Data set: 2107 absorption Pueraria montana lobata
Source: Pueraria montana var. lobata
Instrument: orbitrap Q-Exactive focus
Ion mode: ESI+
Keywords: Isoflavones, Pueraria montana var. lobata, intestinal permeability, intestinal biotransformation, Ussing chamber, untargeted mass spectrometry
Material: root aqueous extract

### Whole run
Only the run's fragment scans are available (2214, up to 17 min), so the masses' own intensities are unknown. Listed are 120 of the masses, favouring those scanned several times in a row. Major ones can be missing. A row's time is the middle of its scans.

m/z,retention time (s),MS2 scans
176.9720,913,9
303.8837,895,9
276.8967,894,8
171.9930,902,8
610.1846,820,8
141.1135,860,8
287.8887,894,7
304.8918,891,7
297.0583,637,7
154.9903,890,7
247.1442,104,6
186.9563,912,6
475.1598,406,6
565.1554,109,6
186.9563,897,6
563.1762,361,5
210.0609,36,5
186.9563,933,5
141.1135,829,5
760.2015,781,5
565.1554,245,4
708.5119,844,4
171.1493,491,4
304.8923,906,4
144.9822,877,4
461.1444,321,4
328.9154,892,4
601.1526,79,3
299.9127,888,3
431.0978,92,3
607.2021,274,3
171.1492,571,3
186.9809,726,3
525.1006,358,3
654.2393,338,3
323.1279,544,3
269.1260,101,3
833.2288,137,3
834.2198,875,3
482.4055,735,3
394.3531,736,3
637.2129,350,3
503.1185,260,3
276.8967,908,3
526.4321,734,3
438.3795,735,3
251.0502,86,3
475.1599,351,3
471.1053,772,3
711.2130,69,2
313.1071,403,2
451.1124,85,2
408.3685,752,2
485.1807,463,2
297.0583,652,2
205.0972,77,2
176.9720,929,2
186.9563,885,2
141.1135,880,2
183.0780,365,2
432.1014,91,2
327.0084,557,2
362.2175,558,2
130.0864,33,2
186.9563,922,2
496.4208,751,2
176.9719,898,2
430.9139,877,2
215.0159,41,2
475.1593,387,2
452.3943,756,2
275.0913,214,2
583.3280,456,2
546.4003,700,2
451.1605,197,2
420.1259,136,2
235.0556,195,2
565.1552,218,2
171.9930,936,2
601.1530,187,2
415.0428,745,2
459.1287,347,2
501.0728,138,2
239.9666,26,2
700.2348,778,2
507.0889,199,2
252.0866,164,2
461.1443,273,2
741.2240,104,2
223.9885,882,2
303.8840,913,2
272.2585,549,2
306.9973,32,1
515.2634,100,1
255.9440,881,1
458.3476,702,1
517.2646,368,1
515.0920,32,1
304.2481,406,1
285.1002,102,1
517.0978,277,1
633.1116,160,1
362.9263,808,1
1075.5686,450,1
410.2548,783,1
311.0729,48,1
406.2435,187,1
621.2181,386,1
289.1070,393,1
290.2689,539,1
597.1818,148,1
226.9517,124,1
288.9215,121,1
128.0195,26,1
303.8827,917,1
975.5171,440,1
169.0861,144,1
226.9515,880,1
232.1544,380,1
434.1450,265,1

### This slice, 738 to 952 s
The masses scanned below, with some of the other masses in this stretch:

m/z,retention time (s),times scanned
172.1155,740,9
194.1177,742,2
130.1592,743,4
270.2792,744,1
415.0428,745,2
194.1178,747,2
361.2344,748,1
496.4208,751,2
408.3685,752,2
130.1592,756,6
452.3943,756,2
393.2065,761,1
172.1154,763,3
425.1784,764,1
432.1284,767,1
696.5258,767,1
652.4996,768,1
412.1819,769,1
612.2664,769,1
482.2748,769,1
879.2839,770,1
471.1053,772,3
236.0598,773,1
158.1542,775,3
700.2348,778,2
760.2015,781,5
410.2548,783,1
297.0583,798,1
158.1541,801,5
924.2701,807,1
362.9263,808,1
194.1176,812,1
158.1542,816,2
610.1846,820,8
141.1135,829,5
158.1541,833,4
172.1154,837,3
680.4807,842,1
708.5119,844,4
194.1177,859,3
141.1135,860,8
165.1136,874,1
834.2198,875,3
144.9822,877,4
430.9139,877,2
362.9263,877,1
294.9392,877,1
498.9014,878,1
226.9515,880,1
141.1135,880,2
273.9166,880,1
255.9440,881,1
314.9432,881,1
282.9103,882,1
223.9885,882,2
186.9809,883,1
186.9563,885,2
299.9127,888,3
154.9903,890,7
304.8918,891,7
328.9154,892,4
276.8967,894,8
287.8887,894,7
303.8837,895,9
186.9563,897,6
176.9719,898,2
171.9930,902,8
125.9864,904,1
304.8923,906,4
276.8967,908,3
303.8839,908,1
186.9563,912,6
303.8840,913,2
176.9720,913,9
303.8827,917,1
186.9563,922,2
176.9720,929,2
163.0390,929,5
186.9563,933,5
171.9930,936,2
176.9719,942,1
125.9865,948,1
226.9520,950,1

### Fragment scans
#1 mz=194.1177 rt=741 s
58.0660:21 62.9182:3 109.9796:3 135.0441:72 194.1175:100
Likely formula C11H15NO2 ([M+H]+, ion C11H16NO2+).
Structure candidates for C11H15NO2 [M+H]+, most likely first: 1,3-Benzodioxolylbutanamine, CCC(N)Cc1ccc2c(c1)OCO2 (0.12); none of these (0.88)
Assigned peaks: 58.0660 C3H8N+; 135.0441 C8H7O2+ (C3H9N lost); 194.1175 C11H16NO2+ precursor

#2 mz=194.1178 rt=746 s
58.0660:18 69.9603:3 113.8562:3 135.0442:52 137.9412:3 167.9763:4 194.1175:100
Likely formula C11H15NO2 ([M+H]+, ion C11H16NO2+).
Structure candidates for C11H15NO2 [M+H]+, most likely first: 1,3-Benzodioxolylbutanamine, CCC(N)Cc1ccc2c(c1)OCO2 (0.11); none of these (0.89)
Assigned peaks: 58.0660 C3H8N+; 135.0442 C8H7O2+ (C3H9N lost); 194.1175 C11H16NO2+ precursor

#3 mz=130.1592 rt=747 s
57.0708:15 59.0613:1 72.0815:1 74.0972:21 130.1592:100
Ion formula C8H20N+; adduct and structure open.
Assigned peaks: 57.0708 C4H9+ (C4H11N lost); 74.0972 C4H12N+ (C4H8 lost); 130.1592 C8H20N+ precursor

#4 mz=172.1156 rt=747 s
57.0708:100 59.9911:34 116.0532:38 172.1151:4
Best ion formula, uncertain: C9H18NS+. This spectrum alone may not be enough to confirm it.
Assigned peaks: 57.0708 C4H9+; 59.9911 CH2NS+; 116.0532 C5H10NS+ (C4H8 lost); 172.1151 C9H18NS+ precursor

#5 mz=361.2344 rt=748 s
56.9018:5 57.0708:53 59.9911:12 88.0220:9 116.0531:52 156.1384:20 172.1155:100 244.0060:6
Best ion formula, uncertain: C18H37N2OS2+.
Assigned peaks: 57.0708 C4H9+; 59.9911 CH2NS+; 88.0220 C3H6NS+; 116.0531 C5H10NS+; 156.1384 C9H18NO+; 172.1155 C9H18NS+

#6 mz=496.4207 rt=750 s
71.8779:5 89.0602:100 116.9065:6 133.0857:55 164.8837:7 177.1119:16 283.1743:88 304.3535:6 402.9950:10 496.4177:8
Likely formula C26H54O7 ([M+NH4]+, ion C26H58NO7+). Likely class: Organooxygen compounds.
Assigned peaks: 283.1743 C12H27O7+; 496.4177 C26H58NO7+ precursor

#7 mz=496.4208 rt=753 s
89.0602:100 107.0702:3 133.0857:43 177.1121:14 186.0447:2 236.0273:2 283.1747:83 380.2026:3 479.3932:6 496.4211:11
Likely formula C26H54O7 ([M+NH4]+, ion C26H58NO7+).
Assigned peaks: 283.1747 C12H27O7+; 479.3932 C26H55O7+ (NH3 lost); 496.4211 C26H58NO7+ precursor

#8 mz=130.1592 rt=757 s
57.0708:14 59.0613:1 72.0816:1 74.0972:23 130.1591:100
Ion formula C8H20N+; adduct and structure open. Likely class: Organonitrogen compounds.
Assigned peaks: 57.0708 C4H9+ (C4H11N lost); 74.0972 C4H12N+ (C4H8 lost); 130.1591 C8H20N+ precursor

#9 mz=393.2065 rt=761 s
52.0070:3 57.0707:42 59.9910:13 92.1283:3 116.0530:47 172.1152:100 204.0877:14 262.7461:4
Likely formula C18H36N2OS3 ([M+H]+, ion C18H37N2OS3+).
Structure candidates for C18H36N2OS3 [M+H]+, most likely first: CCCCN(CCCC)C(=O)SSC(=S)N(CCCC)CCCC (in silico) (0.16); CCCCN(CCCC)C(=S)S(=O)C(=S)N(CCCC)CCCC (in silico) (0.03); none of these (0.81)
Assigned peaks: 57.0707 C4H9+; 59.9910 CH2NS+; 116.0530 C5H10NS+; 172.1152 C9H18NS+; 204.0877 C9H18NS2+

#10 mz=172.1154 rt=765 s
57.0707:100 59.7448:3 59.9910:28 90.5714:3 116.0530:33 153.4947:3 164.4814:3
Likely formula C9H17NS ([M+H]+, ion C9H18NS+).
Structure candidates for C9H17NS [M+H]+, most likely first: 1-isothiocyanato-2,4,4-trimethylpentane, CC(CN=C=S)CC(C)(C)C (0.15); CC(C)CCCCCN=C=S (in silico) (0.07); 1-isothiocyanatooctane, CCCCCCCCN=C=S (0.05); none of these (0.73)
Assigned peaks: 57.0707 C4H9+; 59.9910 CH2NS+; 116.0530 C5H10NS+ (C4H8 lost)

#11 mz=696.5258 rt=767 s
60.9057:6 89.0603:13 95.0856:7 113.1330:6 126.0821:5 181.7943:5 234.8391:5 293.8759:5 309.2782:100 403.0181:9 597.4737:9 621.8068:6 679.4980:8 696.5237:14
Tentative formulas, best first: C36H74NO11+, score 0.59. The first would be C36H70O11 as [M+NH4]+. Under C36H74NO11+: peaks explained: 679.4980 C36H71O11+, 597.4737 C35H65O7+, 309.2782 C20H37O2+, 113.1330 C8H17+, 95.0856 C7H11+, 89.0603 C4H9O2+.

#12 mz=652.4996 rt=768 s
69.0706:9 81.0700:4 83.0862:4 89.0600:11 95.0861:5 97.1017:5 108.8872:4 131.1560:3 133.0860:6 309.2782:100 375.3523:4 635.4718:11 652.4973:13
Tentatively CCCCCCCCC=CCCCCCCCC(=O)OCCOCCOCCOCCOCCOCCOCCOCCO or a related isomer (C34H66O10, [M+NH4]+). Likely class: Fatty Acyls.
Assigned peaks: 69.0706 C5H9+; 83.0862 C6H11+; 95.0861 C7H11+; 97.1017 C7H13+; 309.2782 C20H37O2+; 635.4718 C34H67O10+ (NH3 lost); 652.4973 C34H70NO10+ precursor

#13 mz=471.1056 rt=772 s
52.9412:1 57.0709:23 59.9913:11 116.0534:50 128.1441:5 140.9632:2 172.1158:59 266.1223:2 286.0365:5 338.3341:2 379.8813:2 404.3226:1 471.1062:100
Reads as aluminium adduct ion (AlC17H25O12Na+).

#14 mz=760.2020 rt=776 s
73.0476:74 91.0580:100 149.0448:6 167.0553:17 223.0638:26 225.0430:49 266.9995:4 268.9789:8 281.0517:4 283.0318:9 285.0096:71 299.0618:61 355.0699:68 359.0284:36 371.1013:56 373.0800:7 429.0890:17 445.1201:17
Likely siloxane background ion.

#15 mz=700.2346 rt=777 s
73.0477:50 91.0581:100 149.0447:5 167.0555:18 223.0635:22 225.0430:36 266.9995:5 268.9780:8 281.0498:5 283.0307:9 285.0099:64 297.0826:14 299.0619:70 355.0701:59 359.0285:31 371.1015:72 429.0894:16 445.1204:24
Likely siloxane background ion.

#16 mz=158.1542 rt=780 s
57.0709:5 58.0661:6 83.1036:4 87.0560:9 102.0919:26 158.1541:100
Best ion formula, uncertain: C9H20NO+. This spectrum alone may not be enough to confirm it.
Assigned peaks: 58.0661 C3H8N+; 102.0919 C5H12NO+ (C4H8 lost); 158.1541 C9H20NO+ precursor

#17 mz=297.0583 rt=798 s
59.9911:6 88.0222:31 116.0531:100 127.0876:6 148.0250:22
Best ion formula, uncertain: C9H17N2O5S2+.
Assigned peaks: 59.9911 CH2NS+; 88.0222 C3H6NS+; 116.0531 C5H10NS+

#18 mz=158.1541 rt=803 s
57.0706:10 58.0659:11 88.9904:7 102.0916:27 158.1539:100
Likely formula C9H19NO ([M+H]+, ion C9H20NO+).
Assigned peaks: 57.0706 C4H9+; 58.0659 C3H8N+; 102.0916 C5H12NO+ (C4H8 lost); 158.1539 C9H20NO+ precursor

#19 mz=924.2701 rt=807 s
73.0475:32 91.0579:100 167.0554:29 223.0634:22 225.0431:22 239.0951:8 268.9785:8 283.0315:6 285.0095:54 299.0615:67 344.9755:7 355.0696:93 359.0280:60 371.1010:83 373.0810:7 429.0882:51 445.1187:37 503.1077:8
Likely siloxane background ion.

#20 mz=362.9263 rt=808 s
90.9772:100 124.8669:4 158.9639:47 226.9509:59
Likely salt cluster ion.

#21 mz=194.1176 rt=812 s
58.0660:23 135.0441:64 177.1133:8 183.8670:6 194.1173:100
Likely formula C11H15NO2 ([M+H]+, ion C11H16NO2+).
Structure candidates for C11H15NO2 [M+H]+, most likely first: 1,3-Benzodioxolylbutanamine, CCC(N)Cc1ccc2c(c1)OCO2 (0.12); none of these (0.88)
Assigned peaks: 58.0660 C3H8N+; 135.0441 C8H7O2+ (C3H9N lost); 194.1173 C11H16NO2+ precursor

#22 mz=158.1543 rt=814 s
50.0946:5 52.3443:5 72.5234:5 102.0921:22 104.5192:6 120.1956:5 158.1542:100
Ion formula C9H20NO+; adduct and structure open. This scan alone may not settle the call.

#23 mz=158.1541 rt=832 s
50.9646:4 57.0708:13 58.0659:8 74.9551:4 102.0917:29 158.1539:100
Likely formula C9H19NO ([M+H]+, ion C9H20NO+).
Assigned peaks: 57.0708 C4H9+; 58.0659 C3H8N+; 102.0917 C5H12NO+ (C4H8 lost); 158.1539 C9H20NO+ precursor

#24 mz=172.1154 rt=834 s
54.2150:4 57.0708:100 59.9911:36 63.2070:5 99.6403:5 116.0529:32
Best ion formula, uncertain: C9H18NS+. This spectrum alone may not be enough to confirm it.
Assigned peaks: 57.0708 C4H9+; 59.9911 CH2NS+; 116.0529 C5H10NS+ (C4H8 lost)

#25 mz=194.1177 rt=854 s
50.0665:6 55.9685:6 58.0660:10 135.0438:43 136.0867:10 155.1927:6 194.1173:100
Likely formula C11H15NO2 ([M+H]+, ion C11H16NO2+).
Structure candidates for C11H15NO2 [M+H]+, most likely first: 1,3-Benzodioxolylbutanamine, CCC(N)Cc1ccc2c(c1)OCO2 (0.08); CCC(N)Cc1ccc2cc1OCO2 (0.04); CNC(C)Cc1cccc(C(=O)O)c1 (in silico) (0.03); none of these (0.85)
Assigned peaks: 58.0660 C3H8N+; 135.0438 C8H7O2+ (C3H9N lost); 194.1173 C11H16NO2+ precursor

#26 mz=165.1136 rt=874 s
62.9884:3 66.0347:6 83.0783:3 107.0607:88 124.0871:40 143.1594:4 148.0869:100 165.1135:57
Ion formula C8H13N4+; adduct and structure open.
Assigned peaks: 66.0347 C4H4N+ (C4H9N3 lost); 107.0607 C6H7N2+ (C2H6N2 lost); 124.0871 C6H10N3+ (C2H3N lost); 148.0869 C8H10N3+ (NH3 lost); 165.1135 C8H13N4+ precursor

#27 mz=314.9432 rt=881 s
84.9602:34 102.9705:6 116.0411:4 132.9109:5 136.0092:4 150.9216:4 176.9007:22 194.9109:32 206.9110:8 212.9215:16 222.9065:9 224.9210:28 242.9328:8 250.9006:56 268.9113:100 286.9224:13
Likely inorganic or metal-containing ion.

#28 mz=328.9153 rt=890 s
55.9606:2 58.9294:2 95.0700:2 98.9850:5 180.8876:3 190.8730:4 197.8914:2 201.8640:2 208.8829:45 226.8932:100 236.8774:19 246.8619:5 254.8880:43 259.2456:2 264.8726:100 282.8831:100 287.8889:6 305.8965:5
Likely inorganic or metal-containing ion.

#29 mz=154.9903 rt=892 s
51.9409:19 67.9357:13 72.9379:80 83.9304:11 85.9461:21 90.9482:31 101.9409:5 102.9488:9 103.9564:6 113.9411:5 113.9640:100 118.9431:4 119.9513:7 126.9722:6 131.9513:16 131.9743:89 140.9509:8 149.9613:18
Likely inorganic or metal-containing ion.

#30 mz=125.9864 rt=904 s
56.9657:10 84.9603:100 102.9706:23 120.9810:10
Reads as calcium adduct ion (CaC3H4NO2+).

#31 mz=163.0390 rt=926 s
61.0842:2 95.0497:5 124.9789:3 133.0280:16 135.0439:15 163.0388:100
Likely formula C9H6O3 ([M+H]+, ion C9H7O3+).
Structure candidates, most likely first: 4-Methylphthalic anhydride, Cc1ccc2c(c1)C(=O)OC2=O as [M+H]+ (0.49); 3-hydroxy-4-methoxy-3H-2-benzofuran-1-one, COc1cccc2c1C(O)OC2=O as [M+H-H2O]+ (0.08); 3-hydroxy-5-methoxy-3H-2-benzofuran-1-one, COc1ccc2c(c1)C(O)OC2=O as [M+H-H2O]+ (0.04); none of these (0.39)
Assigned peaks: 133.0280 C8H5O2+ (CH2O lost); 135.0439 C8H7O2+ (CO lost); 163.0388 C9H7O3+ precursor

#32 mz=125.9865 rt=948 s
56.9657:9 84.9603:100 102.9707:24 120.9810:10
Reads as calcium adduct ion (CaC3H4NO2+).

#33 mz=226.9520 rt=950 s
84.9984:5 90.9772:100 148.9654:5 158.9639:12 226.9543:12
Likely salt cluster ion.

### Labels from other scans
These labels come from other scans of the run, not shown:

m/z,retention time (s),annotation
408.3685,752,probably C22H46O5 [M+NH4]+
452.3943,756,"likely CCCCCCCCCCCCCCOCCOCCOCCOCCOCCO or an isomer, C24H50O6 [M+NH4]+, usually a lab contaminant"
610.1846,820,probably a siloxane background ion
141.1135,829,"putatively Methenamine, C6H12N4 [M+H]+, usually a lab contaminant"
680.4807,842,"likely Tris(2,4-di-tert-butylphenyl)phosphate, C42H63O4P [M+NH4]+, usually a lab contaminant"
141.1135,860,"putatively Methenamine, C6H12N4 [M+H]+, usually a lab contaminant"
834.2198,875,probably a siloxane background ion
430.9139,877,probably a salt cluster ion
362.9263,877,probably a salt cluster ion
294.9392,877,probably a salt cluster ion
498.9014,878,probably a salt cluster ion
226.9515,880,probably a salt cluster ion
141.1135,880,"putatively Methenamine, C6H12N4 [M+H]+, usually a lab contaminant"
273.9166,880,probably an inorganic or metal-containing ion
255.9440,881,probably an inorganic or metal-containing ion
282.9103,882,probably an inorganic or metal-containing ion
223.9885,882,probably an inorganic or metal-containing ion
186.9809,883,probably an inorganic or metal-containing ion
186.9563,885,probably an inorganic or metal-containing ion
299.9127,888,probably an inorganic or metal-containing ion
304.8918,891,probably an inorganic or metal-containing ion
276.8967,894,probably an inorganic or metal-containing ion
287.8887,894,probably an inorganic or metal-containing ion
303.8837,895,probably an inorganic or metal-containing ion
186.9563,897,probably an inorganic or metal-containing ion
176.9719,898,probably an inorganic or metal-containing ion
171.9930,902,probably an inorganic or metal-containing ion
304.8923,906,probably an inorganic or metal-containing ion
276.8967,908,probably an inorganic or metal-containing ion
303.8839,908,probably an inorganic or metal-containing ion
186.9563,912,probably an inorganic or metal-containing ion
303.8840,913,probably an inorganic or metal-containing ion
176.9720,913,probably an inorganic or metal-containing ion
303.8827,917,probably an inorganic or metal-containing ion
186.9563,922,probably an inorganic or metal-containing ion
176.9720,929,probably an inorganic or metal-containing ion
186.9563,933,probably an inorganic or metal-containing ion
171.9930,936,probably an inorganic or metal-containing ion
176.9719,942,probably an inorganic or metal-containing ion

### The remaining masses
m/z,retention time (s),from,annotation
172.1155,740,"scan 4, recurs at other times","tentatively C9H18NS+ (perhaps background, or a peak's tail)"
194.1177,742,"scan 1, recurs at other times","probably C11H15NO2 [M+H]+ (perhaps background, or a peak's tail)"
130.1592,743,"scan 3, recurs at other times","C8H20N+ (perhaps background, or a peak's tail)"
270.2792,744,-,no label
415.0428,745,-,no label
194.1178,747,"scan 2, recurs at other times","probably C11H15NO2 [M+H]+ (perhaps background, or a peak's tail)"
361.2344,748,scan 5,tentatively C18H37N2OS2+
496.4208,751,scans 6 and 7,probably C26H54O7 [M+NH4]+
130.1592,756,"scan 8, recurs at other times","C8H20N+ (perhaps background, or a peak's tail)"
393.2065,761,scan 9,probably C18H36N2OS3 [M+H]+
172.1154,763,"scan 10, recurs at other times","probably C9H17NS [M+H]+ (perhaps background, or a peak's tail)"
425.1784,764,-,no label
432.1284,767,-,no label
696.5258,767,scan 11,no label
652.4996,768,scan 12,"tentatively CCCCCCCCC=CCCCCCCCC(=O)OCCOCCOCCOCCOCCOCCOCCOCCO or an isomer, C34H66O10 [M+NH4]+, usually a lab contaminant"
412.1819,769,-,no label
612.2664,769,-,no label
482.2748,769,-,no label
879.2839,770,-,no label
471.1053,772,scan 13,probably an aluminium adduct ion
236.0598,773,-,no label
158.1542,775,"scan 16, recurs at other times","tentatively C9H20NO+ (perhaps background, or a peak's tail)"
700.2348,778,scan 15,probably a siloxane background ion
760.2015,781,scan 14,probably a siloxane background ion
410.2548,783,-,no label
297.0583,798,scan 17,tentatively C9H17N2O5S2+
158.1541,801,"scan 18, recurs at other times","probably C9H19NO [M+H]+ (perhaps background, or a peak's tail)"
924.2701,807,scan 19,probably a siloxane background ion
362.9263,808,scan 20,probably a salt cluster ion
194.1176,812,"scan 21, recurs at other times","probably C11H15NO2 [M+H]+ (perhaps background, or a peak's tail)"
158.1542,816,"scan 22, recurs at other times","probably C9H20NO+ (perhaps background, or a peak's tail)"
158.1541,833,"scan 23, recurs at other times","probably C9H19NO [M+H]+ (perhaps background, or a peak's tail)"
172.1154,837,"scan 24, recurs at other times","tentatively C9H18NS+ (perhaps background, or a peak's tail)"
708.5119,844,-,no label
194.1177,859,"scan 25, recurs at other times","probably C11H15NO2 [M+H]+ (perhaps background, or a peak's tail)"
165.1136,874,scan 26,C8H13N4+
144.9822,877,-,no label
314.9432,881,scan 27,probably an inorganic or metal-containing ion
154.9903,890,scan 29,probably an inorganic or metal-containing ion
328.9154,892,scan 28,probably an inorganic or metal-containing ion
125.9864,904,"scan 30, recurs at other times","probably a calcium adduct ion (perhaps background, or a peak's tail)"
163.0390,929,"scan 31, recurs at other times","probably C9H6O3 [M+H]+ (perhaps background, or a peak's tail)"
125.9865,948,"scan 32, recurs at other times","probably a calcium adduct ion (perhaps background, or a peak's tail)"
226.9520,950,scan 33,probably a salt cluster ion